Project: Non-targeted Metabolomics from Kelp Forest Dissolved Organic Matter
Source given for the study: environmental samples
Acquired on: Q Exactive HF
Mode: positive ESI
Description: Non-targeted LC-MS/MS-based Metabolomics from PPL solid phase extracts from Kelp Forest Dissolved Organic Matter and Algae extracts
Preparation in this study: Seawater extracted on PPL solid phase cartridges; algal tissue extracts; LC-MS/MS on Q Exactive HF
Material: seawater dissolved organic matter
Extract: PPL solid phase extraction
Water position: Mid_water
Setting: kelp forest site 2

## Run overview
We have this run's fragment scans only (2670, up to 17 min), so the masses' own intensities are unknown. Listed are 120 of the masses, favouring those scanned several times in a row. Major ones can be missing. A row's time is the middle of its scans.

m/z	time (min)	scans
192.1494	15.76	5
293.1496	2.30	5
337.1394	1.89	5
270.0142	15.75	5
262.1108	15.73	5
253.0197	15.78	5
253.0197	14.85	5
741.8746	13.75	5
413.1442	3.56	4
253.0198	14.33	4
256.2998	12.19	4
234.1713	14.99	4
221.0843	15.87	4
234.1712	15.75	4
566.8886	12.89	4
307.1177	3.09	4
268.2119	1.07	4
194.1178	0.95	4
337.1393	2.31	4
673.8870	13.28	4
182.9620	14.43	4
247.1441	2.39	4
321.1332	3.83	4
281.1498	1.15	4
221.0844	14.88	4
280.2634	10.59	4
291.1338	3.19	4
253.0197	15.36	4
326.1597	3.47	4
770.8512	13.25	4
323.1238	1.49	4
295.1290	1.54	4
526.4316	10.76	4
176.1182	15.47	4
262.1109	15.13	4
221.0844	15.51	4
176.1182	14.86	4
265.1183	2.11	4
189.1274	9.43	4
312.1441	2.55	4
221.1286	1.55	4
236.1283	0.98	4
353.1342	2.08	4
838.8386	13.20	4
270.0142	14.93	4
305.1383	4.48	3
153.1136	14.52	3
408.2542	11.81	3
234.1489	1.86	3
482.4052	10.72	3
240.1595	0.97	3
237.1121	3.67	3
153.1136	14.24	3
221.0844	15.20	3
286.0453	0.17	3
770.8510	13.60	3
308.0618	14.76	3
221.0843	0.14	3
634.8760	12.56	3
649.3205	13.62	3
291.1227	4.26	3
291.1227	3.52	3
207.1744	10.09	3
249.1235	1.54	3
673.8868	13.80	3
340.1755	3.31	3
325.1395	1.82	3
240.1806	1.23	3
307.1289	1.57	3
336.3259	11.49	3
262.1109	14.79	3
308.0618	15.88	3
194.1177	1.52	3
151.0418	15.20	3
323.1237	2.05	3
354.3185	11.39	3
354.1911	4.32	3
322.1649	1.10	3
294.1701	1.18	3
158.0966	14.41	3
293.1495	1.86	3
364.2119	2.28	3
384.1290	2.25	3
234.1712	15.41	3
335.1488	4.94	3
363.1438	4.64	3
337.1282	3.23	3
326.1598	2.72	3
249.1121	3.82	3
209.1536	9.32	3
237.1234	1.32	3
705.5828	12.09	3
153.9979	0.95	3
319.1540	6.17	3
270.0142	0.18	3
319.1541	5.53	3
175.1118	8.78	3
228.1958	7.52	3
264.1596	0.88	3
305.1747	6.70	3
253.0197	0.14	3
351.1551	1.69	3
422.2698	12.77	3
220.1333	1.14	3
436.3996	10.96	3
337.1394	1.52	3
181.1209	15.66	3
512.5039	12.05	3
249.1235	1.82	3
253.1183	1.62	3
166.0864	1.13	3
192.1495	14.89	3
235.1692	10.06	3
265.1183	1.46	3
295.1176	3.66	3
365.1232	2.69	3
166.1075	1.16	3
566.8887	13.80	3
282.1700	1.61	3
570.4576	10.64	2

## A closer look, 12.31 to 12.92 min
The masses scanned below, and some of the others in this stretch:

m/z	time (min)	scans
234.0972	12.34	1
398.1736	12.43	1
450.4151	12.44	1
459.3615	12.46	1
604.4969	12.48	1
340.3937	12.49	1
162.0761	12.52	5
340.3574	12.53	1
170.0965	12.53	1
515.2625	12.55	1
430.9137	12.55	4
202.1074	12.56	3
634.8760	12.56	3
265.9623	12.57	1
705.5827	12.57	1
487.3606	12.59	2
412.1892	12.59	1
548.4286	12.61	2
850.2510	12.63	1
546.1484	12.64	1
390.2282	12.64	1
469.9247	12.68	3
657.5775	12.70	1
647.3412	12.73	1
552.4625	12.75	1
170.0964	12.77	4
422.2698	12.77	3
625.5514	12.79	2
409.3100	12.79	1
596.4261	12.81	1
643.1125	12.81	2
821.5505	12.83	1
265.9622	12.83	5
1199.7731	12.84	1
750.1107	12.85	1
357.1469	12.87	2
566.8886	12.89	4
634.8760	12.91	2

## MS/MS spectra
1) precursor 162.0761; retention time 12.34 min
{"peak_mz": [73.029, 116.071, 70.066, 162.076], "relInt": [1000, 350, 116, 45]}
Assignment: Composition C6H12NO4+; not identified further. Confidence 0.99.
Fragment ions: m/z 70.066 C4H8N+; m/z 73.029 C3H5O2+; m/z 116.071 C5H10NO2+; m/z 162.076 precursor

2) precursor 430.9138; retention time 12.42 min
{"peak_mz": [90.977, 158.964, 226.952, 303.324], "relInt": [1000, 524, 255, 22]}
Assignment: Reads as salt cluster ion. Confidence 0.84.

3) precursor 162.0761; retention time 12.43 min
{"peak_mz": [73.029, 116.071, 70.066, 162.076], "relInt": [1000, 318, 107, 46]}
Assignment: Composition C6H12NO4+; not identified further. Confidence 0.99.
Fragment ions: m/z 70.066 C4H8N+; m/z 73.029 C3H5O2+; m/z 116.071 C5H10NO2+; m/z 162.076 precursor

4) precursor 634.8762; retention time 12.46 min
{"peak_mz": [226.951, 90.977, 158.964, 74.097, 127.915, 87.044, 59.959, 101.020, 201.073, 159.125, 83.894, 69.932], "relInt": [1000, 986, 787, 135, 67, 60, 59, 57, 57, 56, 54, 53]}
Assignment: Reads as salt cluster ion. Confidence 0.80.

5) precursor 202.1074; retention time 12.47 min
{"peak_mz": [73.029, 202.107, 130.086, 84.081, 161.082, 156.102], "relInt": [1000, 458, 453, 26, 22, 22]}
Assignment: Composition C9H16NO4+; not identified further. Confidence 0.99. Class: Carboxylic acids and derivatives.
Fragment ions: m/z 73.029 C3H5O2+; m/z 130.086 C6H12NO2+; m/z 202.107 precursor

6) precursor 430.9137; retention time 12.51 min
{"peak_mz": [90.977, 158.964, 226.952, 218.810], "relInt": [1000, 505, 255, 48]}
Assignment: Reads as salt cluster ion. Confidence 0.84.

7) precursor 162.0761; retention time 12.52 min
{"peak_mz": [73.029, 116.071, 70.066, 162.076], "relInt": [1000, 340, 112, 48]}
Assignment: Composition C6H12NO4+; not identified further. Confidence 0.99.
Fragment ions: m/z 70.066 C4H8N+; m/z 73.029 C3H5O2+; m/z 116.071 C5H10NO2+; m/z 162.076 precursor

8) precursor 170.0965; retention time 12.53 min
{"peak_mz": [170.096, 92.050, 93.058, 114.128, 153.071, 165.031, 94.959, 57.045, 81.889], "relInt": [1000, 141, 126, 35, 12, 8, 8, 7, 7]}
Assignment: Composition C12H12N+; not identified further. Confidence 1.00.
Fragment ions: m/z 92.050 C6H6N+; m/z 93.058 C6H7N+•; m/z 153.071 C12H9+; m/z 170.096 precursor

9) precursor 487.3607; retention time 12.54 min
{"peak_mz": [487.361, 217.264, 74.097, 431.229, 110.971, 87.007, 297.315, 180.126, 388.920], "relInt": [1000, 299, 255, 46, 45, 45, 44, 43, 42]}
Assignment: Fragments with one fitting formula: 87.007 C3H3O3+, 74.097 C4H12N+. Formula: undetermined. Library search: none.

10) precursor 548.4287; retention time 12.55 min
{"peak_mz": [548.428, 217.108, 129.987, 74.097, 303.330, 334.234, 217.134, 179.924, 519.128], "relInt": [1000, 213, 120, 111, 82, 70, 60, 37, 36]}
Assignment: C31H59NNaO5+; most likely C31H59NO5 as [M+Na]+. No structure assigned. Confidence 0.92. Class: Carboxylic acids and derivatives. Another ion of the same compound would help confirm this.
Fragment ions: m/z 74.097 C4H12N+; m/z 217.108 C10H17O5+; m/z 548.428 precursor

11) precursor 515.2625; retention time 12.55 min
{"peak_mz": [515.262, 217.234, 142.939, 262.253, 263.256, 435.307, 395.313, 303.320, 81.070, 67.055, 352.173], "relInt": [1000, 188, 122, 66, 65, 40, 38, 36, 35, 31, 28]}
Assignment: Precursor loses SO3 to 435.307. Fragments with one fitting formula: 81.070 C6H9+. Formula: undetermined. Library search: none.

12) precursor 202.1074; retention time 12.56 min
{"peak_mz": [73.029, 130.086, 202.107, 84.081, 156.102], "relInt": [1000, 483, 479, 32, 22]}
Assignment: Composition C9H16NO4+; not identified further. Confidence 0.99.
Fragment ions: m/z 73.029 C3H5O2+; m/z 130.086 C6H12NO2+; m/z 202.107 precursor

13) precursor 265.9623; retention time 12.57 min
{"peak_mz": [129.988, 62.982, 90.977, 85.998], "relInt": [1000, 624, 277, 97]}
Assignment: Reads as inorganic or metal-containing ion. Confidence 0.80.

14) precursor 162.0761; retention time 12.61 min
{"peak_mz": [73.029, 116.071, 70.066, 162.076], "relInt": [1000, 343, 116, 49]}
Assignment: Composition C6H12NO4+; not identified further. Confidence 0.99.
Fragment ions: m/z 70.066 C4H8N+; m/z 73.029 C3H5O2+; m/z 116.071 C5H10NO2+; m/z 162.076 precursor

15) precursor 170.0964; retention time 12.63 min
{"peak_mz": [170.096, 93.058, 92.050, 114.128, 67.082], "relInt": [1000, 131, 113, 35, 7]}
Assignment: Composition C12H12N+; not identified further. Confidence 1.00. Class: Benzene and substituted derivatives.
Fragment ions: m/z 92.050 C6H6N+; m/z 93.058 C6H7N+•; m/z 170.096 precursor

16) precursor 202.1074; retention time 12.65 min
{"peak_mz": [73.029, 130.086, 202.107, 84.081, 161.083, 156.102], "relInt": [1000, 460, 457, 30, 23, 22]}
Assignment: Composition C9H16NO4+; not identified further. Confidence 0.99. Class: Carboxylic acids and derivatives.
Fragment ions: m/z 73.029 C3H5O2+; m/z 130.086 C6H12NO2+; m/z 202.107 precursor

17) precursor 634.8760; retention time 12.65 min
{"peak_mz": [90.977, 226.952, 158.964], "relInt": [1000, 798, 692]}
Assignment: Reads as salt cluster ion. Confidence 0.80.

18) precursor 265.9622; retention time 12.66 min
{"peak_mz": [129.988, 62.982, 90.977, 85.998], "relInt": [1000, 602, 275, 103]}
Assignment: Reads as inorganic or metal-containing ion. Confidence 0.80.

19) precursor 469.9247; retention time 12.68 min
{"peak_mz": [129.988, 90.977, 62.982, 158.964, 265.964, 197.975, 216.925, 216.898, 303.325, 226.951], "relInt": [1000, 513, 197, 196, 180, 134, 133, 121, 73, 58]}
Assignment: Reads as inorganic or metal-containing ion. Confidence 0.80.

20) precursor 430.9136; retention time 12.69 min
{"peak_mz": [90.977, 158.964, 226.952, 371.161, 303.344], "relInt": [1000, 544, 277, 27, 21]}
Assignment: Reads as salt cluster ion. Confidence 0.84.

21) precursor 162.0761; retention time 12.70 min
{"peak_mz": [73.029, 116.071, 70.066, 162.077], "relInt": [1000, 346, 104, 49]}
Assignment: Composition C6H12NO4+; not identified further. Confidence 0.99.
Fragment ions: m/z 70.066 C4H8N+; m/z 73.029 C3H5O2+; m/z 116.071 C5H10NO2+; m/z 162.077 precursor

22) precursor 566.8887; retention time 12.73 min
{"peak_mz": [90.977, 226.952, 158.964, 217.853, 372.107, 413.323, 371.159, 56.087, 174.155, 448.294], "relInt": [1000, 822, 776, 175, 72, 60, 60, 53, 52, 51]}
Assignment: Reads as salt cluster ion. Confidence 0.80.

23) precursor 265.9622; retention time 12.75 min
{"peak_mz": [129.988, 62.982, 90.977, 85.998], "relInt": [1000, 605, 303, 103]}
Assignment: Reads as inorganic or metal-containing ion. Confidence 0.80.

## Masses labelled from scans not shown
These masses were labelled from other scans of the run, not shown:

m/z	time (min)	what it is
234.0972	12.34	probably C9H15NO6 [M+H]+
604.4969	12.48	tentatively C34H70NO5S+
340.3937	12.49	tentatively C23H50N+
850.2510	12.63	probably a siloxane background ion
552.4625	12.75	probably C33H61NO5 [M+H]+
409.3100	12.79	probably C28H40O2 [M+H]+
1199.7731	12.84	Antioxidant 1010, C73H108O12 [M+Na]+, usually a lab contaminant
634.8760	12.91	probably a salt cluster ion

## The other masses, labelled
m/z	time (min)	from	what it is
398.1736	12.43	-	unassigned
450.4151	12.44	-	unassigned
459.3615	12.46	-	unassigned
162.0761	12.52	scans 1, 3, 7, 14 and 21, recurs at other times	C6H12NO4+ (perhaps background, or a peak's tail)
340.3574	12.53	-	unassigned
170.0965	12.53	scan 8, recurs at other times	C12H12N+ (perhaps background, or a peak's tail)
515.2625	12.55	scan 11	unassigned
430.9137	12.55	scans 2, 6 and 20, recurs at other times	probably a salt cluster ion (perhaps background, or a peak's tail)
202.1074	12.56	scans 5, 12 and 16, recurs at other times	C9H16NO4+ (perhaps background, or a peak's tail)
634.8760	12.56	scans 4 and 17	probably a salt cluster ion
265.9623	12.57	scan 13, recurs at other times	probably an inorganic or metal-containing ion (perhaps background, or a peak's tail)
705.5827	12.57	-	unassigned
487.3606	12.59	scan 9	unassigned
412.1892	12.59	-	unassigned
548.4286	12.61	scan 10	probably C31H59NO5 [M+Na]+
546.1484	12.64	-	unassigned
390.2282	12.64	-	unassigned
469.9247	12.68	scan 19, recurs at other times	probably an inorganic or metal-containing ion (perhaps background, or a peak's tail)
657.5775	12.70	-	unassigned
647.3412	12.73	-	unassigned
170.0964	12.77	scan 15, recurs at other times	C12H12N+ (perhaps background, or a peak's tail)
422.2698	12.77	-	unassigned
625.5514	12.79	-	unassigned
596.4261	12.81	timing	probably [M+2Na-H]+ of the molecule that gives 552.4625 (C33H61NO5)
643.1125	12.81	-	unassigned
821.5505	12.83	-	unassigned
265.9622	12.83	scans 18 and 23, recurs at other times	probably an inorganic or metal-containing ion (perhaps background, or a peak's tail)
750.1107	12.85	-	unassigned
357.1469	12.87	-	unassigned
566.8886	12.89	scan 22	probably a salt cluster ion

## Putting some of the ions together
- At 12.75 min, 2 masses probably come from one molecule, C33H61NO5: 552.4625 [M+H]+ and 596.4261 [M+2Na-H]+.